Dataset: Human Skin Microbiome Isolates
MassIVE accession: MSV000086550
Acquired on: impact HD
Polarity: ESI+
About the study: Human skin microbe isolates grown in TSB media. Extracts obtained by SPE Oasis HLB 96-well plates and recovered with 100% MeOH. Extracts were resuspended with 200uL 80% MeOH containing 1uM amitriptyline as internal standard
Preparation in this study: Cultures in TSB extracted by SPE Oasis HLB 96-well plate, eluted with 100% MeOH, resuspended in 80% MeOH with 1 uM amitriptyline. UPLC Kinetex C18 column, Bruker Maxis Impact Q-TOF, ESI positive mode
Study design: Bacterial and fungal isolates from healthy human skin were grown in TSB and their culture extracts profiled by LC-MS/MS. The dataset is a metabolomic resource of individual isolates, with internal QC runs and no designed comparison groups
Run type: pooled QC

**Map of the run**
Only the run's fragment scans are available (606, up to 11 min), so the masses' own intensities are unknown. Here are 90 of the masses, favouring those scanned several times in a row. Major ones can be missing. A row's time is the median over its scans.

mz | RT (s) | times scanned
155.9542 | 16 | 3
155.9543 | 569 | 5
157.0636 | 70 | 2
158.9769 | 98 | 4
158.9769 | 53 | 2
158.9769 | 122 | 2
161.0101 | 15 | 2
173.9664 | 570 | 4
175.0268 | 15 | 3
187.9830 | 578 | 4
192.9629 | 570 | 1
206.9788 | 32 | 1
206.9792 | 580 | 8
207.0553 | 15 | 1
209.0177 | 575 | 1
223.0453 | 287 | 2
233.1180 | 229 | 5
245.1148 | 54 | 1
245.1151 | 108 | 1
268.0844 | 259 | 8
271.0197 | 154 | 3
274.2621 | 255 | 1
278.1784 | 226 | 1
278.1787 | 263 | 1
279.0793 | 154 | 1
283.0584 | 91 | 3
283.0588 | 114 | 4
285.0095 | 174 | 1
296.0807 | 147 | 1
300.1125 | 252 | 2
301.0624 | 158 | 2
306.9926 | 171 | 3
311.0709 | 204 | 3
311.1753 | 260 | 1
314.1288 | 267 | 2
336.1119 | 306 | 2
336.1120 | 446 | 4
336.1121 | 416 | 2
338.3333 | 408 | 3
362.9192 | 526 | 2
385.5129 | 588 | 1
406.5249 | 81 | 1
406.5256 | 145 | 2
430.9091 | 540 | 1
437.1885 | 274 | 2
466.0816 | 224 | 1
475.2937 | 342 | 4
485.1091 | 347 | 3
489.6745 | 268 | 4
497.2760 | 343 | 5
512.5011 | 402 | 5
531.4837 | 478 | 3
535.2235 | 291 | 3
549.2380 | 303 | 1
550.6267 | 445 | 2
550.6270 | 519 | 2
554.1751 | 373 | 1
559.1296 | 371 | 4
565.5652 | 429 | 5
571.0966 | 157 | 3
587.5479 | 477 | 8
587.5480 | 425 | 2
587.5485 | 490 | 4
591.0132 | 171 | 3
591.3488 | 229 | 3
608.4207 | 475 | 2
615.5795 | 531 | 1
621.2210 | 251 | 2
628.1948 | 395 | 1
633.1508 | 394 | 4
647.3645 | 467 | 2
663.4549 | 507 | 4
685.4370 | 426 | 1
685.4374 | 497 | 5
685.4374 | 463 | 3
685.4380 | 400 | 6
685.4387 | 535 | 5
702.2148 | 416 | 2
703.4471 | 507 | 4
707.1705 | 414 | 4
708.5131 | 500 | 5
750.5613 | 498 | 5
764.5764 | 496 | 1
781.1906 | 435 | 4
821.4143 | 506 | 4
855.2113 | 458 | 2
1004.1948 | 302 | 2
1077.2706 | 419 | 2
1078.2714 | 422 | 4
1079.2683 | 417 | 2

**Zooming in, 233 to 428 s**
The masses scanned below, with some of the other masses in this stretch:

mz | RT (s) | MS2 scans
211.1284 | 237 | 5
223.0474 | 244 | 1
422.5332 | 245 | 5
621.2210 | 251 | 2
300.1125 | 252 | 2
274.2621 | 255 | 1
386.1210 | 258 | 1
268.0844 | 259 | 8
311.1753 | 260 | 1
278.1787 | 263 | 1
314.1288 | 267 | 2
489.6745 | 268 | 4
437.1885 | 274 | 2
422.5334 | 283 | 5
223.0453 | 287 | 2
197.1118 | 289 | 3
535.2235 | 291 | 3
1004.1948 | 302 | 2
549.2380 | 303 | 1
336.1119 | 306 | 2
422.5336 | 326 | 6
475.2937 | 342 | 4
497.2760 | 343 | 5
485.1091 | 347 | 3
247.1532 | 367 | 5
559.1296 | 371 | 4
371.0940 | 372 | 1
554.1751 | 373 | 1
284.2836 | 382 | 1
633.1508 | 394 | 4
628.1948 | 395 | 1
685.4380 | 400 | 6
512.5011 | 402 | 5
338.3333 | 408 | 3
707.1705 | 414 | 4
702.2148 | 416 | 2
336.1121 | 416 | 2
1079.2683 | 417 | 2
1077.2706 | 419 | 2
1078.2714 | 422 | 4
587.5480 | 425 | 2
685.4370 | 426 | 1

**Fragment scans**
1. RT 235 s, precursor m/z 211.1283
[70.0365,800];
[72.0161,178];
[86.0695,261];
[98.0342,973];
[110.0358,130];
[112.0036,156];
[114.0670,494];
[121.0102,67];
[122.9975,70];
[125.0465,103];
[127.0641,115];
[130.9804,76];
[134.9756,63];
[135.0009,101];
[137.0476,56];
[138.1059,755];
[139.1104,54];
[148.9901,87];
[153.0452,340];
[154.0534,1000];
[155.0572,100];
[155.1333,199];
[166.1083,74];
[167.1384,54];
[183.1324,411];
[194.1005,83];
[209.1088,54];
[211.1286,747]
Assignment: Losses from the precursor: CO to 183.1324.

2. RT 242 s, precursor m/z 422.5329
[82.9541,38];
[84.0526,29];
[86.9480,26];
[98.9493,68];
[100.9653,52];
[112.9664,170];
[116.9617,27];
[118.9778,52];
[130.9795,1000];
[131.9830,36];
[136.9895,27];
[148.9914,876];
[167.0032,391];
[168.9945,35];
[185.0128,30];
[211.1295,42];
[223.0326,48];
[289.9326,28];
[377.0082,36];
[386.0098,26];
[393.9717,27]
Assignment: Reads as inorganic or metal-containing ion. Estimated probability 0.80.

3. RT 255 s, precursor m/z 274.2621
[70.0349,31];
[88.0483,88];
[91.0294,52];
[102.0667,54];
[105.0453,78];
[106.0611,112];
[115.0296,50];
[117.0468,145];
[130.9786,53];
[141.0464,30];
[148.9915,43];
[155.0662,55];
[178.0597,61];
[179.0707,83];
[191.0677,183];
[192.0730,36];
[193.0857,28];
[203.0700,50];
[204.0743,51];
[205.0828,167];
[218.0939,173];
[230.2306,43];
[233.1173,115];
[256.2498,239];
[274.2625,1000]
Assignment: Losses from the precursor: H2O to 256.2498.

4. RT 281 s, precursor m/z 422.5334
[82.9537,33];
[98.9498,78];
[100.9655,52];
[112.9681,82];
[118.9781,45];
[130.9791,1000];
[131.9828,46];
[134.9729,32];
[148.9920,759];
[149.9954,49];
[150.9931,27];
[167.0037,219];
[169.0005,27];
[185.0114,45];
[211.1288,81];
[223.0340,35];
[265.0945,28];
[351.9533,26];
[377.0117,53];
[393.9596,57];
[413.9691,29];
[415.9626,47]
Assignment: Reads as inorganic or metal-containing ion. Estimated probability 0.80.

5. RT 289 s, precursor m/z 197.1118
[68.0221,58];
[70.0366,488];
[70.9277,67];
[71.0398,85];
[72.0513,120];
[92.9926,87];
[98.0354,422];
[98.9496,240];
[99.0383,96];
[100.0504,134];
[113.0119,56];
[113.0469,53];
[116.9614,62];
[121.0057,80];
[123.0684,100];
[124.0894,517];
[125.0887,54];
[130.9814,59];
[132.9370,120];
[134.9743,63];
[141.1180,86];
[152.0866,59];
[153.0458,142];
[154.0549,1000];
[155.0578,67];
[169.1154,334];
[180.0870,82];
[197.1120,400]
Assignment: Losses from the precursor: CO to 169.1154.

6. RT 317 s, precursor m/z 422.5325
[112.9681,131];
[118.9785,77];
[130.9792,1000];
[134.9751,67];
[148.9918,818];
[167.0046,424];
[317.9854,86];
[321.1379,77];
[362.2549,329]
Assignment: Reads as inorganic or metal-containing ion. Estimated probability 0.80.

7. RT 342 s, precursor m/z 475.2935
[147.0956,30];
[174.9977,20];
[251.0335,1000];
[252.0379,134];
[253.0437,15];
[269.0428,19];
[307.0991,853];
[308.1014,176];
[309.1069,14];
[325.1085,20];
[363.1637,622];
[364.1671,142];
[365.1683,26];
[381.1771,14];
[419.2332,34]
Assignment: Tentative composition C26H35N8O+. This ion alone may not settle the call. Some main peaks are unassigned, so the spectrum may be mixed.

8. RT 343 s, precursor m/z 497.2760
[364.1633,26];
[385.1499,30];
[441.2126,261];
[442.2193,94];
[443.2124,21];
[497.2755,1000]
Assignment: Tentative composition C26H34N8NaO+. This scan alone may not settle the call. Estimated probability 0.78.
Peaks:
- 385.1499 C18H18N8NaO+
- 441.2126 C22H26N8NaO+
- 442.2193 C22H27N8NaO+•
- 497.2755 C26H34N8NaO+ (precursor)

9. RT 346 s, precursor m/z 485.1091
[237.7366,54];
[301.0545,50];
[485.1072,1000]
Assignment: Reads as siloxane background ion. This scan alone may not settle the call. Estimated probability 0.93.

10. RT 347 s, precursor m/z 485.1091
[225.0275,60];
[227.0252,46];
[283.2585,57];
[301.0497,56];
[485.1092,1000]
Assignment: Reads as siloxane background ion. This scan alone may not settle the call. Estimated probability 0.93.

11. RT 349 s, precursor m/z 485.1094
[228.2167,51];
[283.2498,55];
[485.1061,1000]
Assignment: Reads as siloxane background ion. This scan alone may not settle the call. Estimated probability 0.93.

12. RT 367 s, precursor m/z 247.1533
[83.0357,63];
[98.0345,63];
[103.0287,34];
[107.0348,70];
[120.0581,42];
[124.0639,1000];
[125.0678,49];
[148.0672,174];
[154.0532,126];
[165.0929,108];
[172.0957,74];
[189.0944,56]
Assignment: Unassigned.

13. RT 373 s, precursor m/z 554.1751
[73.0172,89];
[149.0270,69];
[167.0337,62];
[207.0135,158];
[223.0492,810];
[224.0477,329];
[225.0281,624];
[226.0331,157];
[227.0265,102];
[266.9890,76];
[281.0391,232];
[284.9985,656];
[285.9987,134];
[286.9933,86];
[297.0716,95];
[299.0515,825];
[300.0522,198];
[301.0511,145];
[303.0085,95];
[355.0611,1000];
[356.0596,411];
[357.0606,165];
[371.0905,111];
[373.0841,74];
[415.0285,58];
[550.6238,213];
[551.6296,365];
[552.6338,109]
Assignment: Tentative composition C26H29ClN7O3S+. This ion alone may not settle the call. Estimated probability 0.63.
Peaks:
- 149.0270 C5H9O3S+
- 225.0281 C7H6ClN6O+
- 286.9933 C15H8ClO2S+
- 297.0716 C15H18ClO2S+
- 355.0611 C15H11N6O3S+
- 371.0905 C18H16ClN4O3+

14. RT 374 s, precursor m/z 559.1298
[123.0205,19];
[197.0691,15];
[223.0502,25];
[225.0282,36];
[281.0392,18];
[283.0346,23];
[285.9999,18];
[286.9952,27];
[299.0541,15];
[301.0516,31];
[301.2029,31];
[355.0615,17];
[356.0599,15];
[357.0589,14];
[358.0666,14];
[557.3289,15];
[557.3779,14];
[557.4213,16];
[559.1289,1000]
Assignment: Tentative composition C26H25ClN6NaO3S+. This scan alone may not settle the call. Estimated probability 0.69.
Structure candidates for C26H25ClN6O3S [M+Na]+, most likely first:
- N#CCCN(C1CCCC1)S(=O)(=O)c1ccc(Nc2ncc3c(n2)-c2ccc(Cl)cc2NC(=O)C3)cc1 0.08
- [C-]#[N+]CCN(C1CCCC1)S(=O)(=O)c1ccc(Nc2ncc3c(n2)-c2ccc(Cl)cc2NC(=O)C3)cc1 0.03
- not listed 0.89
Peaks:
- 299.0541 C15H8N4NaO2+
- 357.0589 C22H13O3S+
- 559.1289 C26H25ClN6NaO3S+ (precursor)

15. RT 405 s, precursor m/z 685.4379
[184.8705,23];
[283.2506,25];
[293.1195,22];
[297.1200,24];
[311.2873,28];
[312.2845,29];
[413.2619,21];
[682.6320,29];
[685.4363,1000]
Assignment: Tentative composition C42H63NaO4P+. This ion alone may not settle the call.

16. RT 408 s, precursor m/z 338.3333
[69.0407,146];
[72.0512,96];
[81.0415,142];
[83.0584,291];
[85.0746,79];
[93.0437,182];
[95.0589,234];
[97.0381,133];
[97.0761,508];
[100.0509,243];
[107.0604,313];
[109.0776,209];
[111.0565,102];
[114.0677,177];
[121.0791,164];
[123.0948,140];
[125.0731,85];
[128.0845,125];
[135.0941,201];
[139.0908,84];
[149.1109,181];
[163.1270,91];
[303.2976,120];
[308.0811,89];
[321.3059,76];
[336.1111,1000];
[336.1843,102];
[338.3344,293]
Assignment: No confident match or formula.

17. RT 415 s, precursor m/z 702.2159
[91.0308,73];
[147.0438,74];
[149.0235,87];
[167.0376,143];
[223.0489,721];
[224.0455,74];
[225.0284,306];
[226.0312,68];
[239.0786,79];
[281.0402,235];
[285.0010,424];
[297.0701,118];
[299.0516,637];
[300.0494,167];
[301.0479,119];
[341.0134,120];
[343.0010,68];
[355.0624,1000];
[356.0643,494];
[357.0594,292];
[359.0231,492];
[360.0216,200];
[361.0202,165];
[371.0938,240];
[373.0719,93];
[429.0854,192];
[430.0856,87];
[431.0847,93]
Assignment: Tentative formulas, best first: C33H40N3O10S2+, score 0.14.

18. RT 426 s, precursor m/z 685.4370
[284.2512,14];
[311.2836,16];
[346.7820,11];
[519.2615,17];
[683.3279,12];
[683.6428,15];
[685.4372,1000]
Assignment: Tentative composition C37H67O7P2+. This scan alone may not settle the call.

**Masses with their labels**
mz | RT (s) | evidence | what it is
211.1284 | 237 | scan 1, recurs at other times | not assigned (perhaps background, or a peak's tail)
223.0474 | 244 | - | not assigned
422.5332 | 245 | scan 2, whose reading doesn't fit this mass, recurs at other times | not assigned (perhaps background, or a peak's tail)
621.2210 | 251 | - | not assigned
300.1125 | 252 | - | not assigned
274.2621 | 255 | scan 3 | not assigned
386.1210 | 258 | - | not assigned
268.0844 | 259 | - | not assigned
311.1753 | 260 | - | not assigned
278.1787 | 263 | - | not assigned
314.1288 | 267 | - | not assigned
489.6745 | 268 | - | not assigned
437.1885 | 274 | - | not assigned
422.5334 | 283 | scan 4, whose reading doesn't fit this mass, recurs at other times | not assigned (perhaps background, or a peak's tail)
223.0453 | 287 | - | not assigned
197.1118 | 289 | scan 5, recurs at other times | not assigned (perhaps background, or a peak's tail)
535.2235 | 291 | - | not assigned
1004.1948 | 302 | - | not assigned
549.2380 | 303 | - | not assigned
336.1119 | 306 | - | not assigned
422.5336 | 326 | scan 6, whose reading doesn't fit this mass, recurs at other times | not assigned (perhaps background, or a peak's tail)
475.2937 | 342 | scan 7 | tentatively C26H35N8O+ (the spectrum may be mixed)
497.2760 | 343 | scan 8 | tentatively C26H34N8NaO+
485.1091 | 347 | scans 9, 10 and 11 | probably a siloxane background ion
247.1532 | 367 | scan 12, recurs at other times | not assigned (perhaps background, or a peak's tail)
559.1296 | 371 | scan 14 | tentatively C26H25ClN6NaO3S+
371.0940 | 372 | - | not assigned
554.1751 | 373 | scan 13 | tentatively C26H29ClN7O3S+
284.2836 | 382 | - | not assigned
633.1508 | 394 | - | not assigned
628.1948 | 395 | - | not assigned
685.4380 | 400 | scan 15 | tentatively C42H63NaO4P+
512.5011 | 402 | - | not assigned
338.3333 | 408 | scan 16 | not assigned
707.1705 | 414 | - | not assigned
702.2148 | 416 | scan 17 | not assigned
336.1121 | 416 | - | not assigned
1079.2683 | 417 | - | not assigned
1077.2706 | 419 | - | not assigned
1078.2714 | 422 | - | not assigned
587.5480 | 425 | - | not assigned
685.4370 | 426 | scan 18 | tentatively C37H67O7P2+